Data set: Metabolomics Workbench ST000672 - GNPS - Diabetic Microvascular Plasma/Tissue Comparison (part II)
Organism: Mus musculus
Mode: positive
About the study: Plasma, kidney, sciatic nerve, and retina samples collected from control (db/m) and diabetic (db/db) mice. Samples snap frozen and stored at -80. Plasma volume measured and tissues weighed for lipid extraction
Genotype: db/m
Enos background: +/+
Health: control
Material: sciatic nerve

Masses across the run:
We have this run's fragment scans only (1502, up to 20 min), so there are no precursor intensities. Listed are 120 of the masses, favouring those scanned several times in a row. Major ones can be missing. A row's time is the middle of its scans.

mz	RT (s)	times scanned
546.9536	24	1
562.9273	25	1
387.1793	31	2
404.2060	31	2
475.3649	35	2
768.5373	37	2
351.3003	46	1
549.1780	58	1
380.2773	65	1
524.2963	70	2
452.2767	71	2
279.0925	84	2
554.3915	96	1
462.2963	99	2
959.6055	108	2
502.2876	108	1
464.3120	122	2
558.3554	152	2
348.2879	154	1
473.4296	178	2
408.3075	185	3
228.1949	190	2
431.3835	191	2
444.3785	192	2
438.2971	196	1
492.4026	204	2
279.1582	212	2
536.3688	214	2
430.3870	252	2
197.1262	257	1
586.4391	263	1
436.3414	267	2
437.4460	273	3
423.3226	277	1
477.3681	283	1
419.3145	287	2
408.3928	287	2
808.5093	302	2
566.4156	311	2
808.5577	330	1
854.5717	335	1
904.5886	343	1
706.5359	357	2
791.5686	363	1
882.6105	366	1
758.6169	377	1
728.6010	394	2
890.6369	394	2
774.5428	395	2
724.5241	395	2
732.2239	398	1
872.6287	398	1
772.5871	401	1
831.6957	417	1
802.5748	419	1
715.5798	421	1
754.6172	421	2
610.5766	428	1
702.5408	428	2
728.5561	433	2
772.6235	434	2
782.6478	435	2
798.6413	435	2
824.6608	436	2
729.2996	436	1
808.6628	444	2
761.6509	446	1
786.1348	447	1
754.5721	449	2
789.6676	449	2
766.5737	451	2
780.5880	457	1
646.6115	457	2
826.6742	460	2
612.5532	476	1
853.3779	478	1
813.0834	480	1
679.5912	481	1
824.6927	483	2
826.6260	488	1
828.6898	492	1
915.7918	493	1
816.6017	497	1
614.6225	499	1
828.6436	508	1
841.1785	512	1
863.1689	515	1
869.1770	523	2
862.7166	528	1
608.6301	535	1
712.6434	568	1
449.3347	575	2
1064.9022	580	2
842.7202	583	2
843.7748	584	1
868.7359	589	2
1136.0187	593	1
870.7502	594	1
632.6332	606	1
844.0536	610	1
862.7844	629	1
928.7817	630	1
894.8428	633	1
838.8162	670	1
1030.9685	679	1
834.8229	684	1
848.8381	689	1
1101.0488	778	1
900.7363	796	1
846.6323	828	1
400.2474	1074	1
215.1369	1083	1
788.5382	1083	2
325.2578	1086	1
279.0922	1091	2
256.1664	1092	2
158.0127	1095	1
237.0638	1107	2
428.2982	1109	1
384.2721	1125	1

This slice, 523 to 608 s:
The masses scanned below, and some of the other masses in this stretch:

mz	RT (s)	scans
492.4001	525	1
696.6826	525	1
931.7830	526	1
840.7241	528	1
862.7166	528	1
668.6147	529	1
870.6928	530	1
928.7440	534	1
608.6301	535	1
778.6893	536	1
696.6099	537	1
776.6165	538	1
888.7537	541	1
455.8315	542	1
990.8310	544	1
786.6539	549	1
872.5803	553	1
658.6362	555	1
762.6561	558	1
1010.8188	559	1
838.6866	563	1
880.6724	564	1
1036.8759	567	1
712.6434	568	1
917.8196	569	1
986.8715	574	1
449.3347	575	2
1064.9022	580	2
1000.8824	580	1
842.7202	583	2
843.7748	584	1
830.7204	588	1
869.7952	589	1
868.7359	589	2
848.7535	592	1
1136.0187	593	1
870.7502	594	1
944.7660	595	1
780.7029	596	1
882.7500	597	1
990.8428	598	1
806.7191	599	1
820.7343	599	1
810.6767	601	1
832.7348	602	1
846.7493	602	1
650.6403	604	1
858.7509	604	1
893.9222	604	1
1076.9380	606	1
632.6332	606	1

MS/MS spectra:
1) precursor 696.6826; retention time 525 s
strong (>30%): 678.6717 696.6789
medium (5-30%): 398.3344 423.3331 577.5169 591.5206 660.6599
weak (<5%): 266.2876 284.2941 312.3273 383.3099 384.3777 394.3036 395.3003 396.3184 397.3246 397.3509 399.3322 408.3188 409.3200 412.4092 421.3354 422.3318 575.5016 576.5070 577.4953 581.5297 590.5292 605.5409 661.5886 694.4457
Mass differences fit H2O to 678.6717. Formula candidates: C44H90NO4+, score 0.89. If right, neutral C44H89NO4, [M+H]+. Assuming C44H90NO4+: fragments: 678.6717 C44H88NO3+, 284.2941 C18H38NO+.

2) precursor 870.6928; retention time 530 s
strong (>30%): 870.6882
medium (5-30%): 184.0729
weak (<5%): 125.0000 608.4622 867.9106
Probably PC 42:2, C50H96NO8P, as [M+H]+. (p = 0.90).
Peak formulas, by exact mass:
  870.6882 = C50H97NO8P+ precursor
  608.4622 = C32H67NO7P+
  184.0729 = C5H15NO4P+
  125.0000 = C2H6O4P+

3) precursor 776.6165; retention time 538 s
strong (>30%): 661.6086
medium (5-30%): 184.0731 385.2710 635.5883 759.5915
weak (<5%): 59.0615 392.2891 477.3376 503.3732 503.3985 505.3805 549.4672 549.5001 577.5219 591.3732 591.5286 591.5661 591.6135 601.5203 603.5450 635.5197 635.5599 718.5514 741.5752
Ion formula probably C43H87NO8P+. (p = 0.73). Class: Glycerophospholipids.
Peak formulas, by exact mass:
  759.5915 = C43H84O8P+ loss of NH3
  184.0731 = C5H15NO4P+

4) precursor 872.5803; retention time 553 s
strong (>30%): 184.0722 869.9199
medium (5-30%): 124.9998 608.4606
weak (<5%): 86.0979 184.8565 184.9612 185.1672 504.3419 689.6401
Probably PC 42:9;O, C50H82NO9P, as [M+H]+. (p = 0.85).
Peak formulas, by exact mass:
  184.0722 = C5H15NO4P+
  124.9998 = C2H6O4P+

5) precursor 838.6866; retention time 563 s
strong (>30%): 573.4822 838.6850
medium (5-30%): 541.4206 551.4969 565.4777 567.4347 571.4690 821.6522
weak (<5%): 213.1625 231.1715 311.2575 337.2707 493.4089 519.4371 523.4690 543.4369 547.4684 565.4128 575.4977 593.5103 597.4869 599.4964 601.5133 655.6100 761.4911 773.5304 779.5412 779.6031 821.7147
Composition C53H92NO6+; not identified further. This scan alone may not settle the call.

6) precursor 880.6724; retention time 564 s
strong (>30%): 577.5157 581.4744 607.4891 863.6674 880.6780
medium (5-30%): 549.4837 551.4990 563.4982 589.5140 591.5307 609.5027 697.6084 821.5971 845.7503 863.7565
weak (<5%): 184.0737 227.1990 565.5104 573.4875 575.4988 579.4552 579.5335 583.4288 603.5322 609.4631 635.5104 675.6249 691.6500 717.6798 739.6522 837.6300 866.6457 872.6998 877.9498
Composition C49H96NNaO8P+; not identified further. This ion alone may not settle the call.

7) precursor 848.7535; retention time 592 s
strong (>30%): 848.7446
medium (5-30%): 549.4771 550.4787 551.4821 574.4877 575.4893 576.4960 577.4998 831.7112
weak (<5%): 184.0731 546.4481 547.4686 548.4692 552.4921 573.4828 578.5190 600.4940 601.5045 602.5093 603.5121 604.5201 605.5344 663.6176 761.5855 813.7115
Ion formula probably C53H100NO6+. The selected precursor is its M+2 isotope peak.

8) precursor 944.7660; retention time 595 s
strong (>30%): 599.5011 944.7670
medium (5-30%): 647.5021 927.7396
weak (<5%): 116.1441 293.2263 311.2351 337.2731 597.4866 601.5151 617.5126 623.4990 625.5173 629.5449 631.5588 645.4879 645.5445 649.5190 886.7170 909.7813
[M+NH4]+ of TG 58:10, C61H98O6 (rule-based lipid annotation). Only the total of carbons and double bonds is known.
Peak formulas, by exact mass:
  944.7670 = C61H102NO6+ precursor
  927.7396 = C61H99O6+ loss of NH3
  649.5190 = C43H69O4+
  647.5021 = C43H67O4+
  645.4879 = C43H65O4+
  625.5173 = C41H69O4+
  623.4990 = C41H67O4+
  601.5151 = C39H69O4+
  599.5011 = C39H67O4+
  311.2351 = C22H31O+

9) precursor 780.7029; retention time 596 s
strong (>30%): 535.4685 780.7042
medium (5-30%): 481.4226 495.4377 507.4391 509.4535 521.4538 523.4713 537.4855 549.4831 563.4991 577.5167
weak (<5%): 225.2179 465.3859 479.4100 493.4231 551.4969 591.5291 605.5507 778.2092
triacylglycerol; TG 45:1; C48H90O6; [M+NH4]+. Only the total of carbons and double bonds is known.
Peak formulas, by exact mass:
  780.7042 = C48H94NO6+ precursor
  605.5507 = C39H73O4+
  577.5167 = C37H69O4+
  537.4855 = C34H65O4+
  535.4685 = C34H63O4+
  523.4713 = C33H63O4+
  521.4538 = C33H61O4+
  509.4535 = C32H61O4+
  507.4391 = C32H59O4+
  495.4377 = C31H59O4+
  493.4231 = C31H57O4+
  481.4226 = C30H57O4+
  479.4100 = C30H55O4+

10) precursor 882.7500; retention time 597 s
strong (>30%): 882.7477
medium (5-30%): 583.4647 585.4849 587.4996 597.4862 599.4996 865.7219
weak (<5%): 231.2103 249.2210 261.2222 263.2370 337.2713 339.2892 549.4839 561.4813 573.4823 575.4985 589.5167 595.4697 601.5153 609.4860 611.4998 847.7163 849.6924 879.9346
Level 3: TG 53:6 | C56H96O6 | [M+NH4]+. Only the total of carbons and double bonds is known.
Peak formulas, by exact mass:
  882.7477 = C56H100NO6+ precursor
  865.7219 = C56H97O6+ loss of NH3
  847.7163 = C56H95O5+ loss of H2O + NH3
  611.4998 = C40H67O4+
  601.5153 = C39H69O4+
  599.4996 = C39H67O4+
  597.4862 = C39H65O4+
  595.4697 = C39H63O4+
  589.5167 = C38H69O4+
  587.4996 = C38H67O4+
  585.4849 = C38H65O4+
  549.4839 = C35H65O4+
  337.2713 = C21H37O3+
  261.2222 = C18H29O+

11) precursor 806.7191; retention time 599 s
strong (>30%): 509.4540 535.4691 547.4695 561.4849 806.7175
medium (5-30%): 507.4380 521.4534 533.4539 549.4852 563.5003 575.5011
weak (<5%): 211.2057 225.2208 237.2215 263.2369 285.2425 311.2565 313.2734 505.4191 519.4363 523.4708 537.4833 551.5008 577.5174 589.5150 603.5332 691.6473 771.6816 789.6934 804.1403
[M+NH4]+ of TG 47:2, C50H92O6 (rule-based lipid annotation). Only the total of carbons and double bonds is known.
Peak formulas, by exact mass:
  806.7175 = C50H96NO6+ precursor
  789.6934 = C50H93O6+ loss of NH3
  589.5150 = C38H69O4+
  577.5174 = C37H69O4+
  575.5011 = C37H67O4+
  563.5003 = C36H67O4+
  561.4849 = C36H65O4+
  551.5008 = C35H67O4+
  549.4852 = C35H65O4+
  547.4695 = C35H63O4+
  535.4691 = C34H63O4+
  533.4539 = C34H61O4+
  523.4708 = C33H63O4+
  521.4534 = C33H61O4+
  509.4540 = C32H61O4+
  507.4380 = C32H59O4+
  263.2369 = C18H31O+

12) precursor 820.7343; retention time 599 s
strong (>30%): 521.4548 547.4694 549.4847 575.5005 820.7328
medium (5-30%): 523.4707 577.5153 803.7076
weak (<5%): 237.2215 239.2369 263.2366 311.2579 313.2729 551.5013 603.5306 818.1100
Level 3: TG 48:2 | C51H94O6 | [M+NH4]+.
Peak formulas, by exact mass:
  820.7328 = C51H98NO6+ precursor
  803.7076 = C51H95O6+ loss of NH3
  603.5306 = C39H71O4+
  577.5153 = C37H69O4+
  575.5005 = C37H67O4+
  549.4847 = C35H65O4+
  547.4694 = C35H63O4+
  523.4707 = C33H63O4+
  521.4548 = C33H61O4+

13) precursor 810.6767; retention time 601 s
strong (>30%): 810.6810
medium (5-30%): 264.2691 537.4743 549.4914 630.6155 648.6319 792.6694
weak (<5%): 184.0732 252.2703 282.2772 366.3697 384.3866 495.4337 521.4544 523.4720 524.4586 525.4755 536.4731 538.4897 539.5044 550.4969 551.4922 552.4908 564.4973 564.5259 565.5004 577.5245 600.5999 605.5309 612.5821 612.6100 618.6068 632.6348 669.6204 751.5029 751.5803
Lipid: HexCer 18:1;O2/24:1 (C48H91NO8, [M+H]+). Double-bond positions are not determined.
Peak formulas, by exact mass:
  810.6810 = C48H92NO8+ precursor
  792.6694 = C48H90NO7+ loss of H2O
  669.6204 = C45H81O3+
  648.6319 = C42H82NO3+
  632.6348 = C42H82NO2+
  630.6155 = C42H80NO2+
  612.6100 = C42H78NO+
  605.5309 = C35H73O7+
  564.4973 = C35H66NO4+
  539.5044 = C34H67O4+
  523.4720 = C33H63O4+
  521.4544 = C33H61O4+
  282.2772 = C18H36NO+
  264.2691 = C18H34N+

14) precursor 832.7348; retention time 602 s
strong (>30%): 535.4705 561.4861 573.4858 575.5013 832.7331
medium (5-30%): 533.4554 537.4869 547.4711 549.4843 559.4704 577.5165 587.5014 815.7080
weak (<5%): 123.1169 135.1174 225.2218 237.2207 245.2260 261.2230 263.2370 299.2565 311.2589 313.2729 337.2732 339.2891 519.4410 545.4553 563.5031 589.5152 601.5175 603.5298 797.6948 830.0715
[M+NH4]+ of TG 49:3, C52H94O6 (rule-based lipid annotation). Only the total of carbons and double bonds is known.
Peak formulas, by exact mass:
  832.7331 = C52H98NO6+ precursor
  815.7080 = C52H95O6+ loss of NH3
  601.5175 = C39H69O4+
  589.5152 = C38H69O4+
  587.5014 = C38H67O4+
  577.5165 = C37H69O4+
  575.5013 = C37H67O4+
  573.4858 = C37H65O4+
  563.5031 = C36H67O4+
  561.4861 = C36H65O4+
  559.4704 = C36H63O4+
  549.4843 = C35H65O4+
  547.4711 = C35H63O4+
  545.4553 = C35H61O4+
  537.4869 = C34H65O4+
  535.4705 = C34H63O4+
  533.4554 = C34H61O4+
  263.2370 = C18H31O+

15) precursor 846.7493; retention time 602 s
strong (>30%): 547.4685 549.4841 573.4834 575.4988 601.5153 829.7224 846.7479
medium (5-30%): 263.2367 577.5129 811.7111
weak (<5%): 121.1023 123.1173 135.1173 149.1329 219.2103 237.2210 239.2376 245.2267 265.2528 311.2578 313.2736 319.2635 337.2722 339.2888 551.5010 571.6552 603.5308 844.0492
Lipid: TG 50:3 (C53H96O6, [M+NH4]+). Sum composition; the individual chains are not resolved.
Peak formulas, by exact mass:
  846.7479 = C53H100NO6+ precursor
  829.7224 = C53H97O6+ loss of NH3
  603.5308 = C39H71O4+
  601.5153 = C39H69O4+
  549.4841 = C35H65O4+
  547.4685 = C35H63O4+
  263.2367 = C18H31O+
  237.2210 = C16H29O+

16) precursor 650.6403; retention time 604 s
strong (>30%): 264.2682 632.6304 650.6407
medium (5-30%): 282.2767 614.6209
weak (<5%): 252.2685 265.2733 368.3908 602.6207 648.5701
Level 3: Cer 18:1;O2/24:0 | C42H83NO3 | [M+H]+.
Peak formulas, by exact mass:
  650.6407 = C42H84NO3+ precursor
  632.6304 = C42H82NO2+ loss of H2O
  614.6209 = C42H80NO+ loss of 2 H2O
  264.2682 = C18H34N+

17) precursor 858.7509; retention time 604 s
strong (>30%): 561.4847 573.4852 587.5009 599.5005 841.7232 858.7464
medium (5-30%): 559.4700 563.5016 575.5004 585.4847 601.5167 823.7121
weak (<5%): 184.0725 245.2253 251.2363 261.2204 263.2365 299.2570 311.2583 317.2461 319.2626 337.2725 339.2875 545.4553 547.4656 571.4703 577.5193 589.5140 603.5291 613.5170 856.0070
Level 3: TG 51:4 | C54H96O6 | [M+NH4]+.
Peak formulas, by exact mass:
  858.7464 = C54H100NO6+ precursor
  841.7232 = C54H97O6+ loss of NH3
  823.7121 = C54H95O5+ loss of H2O + NH3
  601.5167 = C39H69O4+
  599.5005 = C39H67O4+
  587.5009 = C38H67O4+
  585.4847 = C38H65O4+
  575.5004 = C37H67O4+
  573.4852 = C37H65O4+
  571.4703 = C37H63O4+
  563.5016 = C36H67O4+
  561.4847 = C36H65O4+
  559.4700 = C36H63O4+
  263.2365 = C18H31O+

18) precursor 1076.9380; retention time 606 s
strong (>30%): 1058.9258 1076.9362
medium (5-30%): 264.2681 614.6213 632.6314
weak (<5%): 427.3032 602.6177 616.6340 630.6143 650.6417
[M+H]+ of HexCer 60:3;O3, C66H125NO9. (p = 0.94).
Peak formulas, by exact mass:
  1076.9362 = C66H126NO9+ precursor
  1058.9258 = C66H124NO8+ loss of H2O
  650.6417 = C42H84NO3+
  632.6314 = C42H82NO2+
  614.6213 = C42H80NO+
  264.2681 = C18H34N+

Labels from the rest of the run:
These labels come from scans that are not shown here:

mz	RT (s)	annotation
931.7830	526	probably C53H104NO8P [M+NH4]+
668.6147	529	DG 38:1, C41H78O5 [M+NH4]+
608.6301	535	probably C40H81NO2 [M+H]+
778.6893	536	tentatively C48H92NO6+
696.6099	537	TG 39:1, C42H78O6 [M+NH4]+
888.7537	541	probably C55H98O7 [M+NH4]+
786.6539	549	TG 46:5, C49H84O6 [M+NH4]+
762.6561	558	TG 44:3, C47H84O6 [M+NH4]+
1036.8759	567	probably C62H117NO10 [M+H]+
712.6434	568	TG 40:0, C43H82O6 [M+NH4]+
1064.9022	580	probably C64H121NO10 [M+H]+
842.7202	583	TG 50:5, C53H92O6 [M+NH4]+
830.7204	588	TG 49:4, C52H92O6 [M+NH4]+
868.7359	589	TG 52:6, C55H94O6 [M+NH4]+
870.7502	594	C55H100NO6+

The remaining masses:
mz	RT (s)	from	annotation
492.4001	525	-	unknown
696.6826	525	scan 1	unknown
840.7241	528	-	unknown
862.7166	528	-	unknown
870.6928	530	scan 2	likely PC 42:2, C50H96NO8P [M+H]+
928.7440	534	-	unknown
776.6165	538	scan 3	tentatively C43H87NO8P+
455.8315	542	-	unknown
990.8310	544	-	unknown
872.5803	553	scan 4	likely PC 42:9;O, C50H82NO9P [M+H]+
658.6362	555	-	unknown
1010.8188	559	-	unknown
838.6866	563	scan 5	probably C53H92NO6+
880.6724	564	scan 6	probably C49H96NNaO8P+
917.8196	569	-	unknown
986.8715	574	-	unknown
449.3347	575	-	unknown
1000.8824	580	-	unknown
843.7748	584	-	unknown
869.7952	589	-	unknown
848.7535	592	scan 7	perhaps an isotope peak of C53H100NO6+
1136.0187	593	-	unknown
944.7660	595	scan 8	TG 58:10, C61H98O6 [M+NH4]+
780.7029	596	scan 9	TG 45:1, C48H90O6 [M+NH4]+
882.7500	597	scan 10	TG 53:6, C56H96O6 [M+NH4]+
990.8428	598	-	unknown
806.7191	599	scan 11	TG 47:2, C50H92O6 [M+NH4]+
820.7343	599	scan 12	TG 48:2, C51H94O6 [M+NH4]+
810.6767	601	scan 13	HexCer 18:1;O2/24:1, C48H91NO8 [M+H]+
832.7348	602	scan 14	TG 49:3, C52H94O6 [M+NH4]+
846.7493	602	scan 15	TG 50:3, C53H96O6 [M+NH4]+
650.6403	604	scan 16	Cer 18:1;O2/24:0, C42H83NO3 [M+H]+
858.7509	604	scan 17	TG 51:4, C54H96O6 [M+NH4]+
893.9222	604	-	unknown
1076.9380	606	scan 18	HexCer 60:3;O3, C66H125NO9 [M+H]+
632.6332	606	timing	probably [M+H-H2O]+ of the molecule that gives 650.6403 (Cer 18:1;O2/24:0)

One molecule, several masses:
- At 604 s, 2 masses probably come from one molecule, Cer 18:1;O2/24:0 (C42H83NO3): 650.6403 [M+H]+ and 632.6332 [M+H-H2O]+.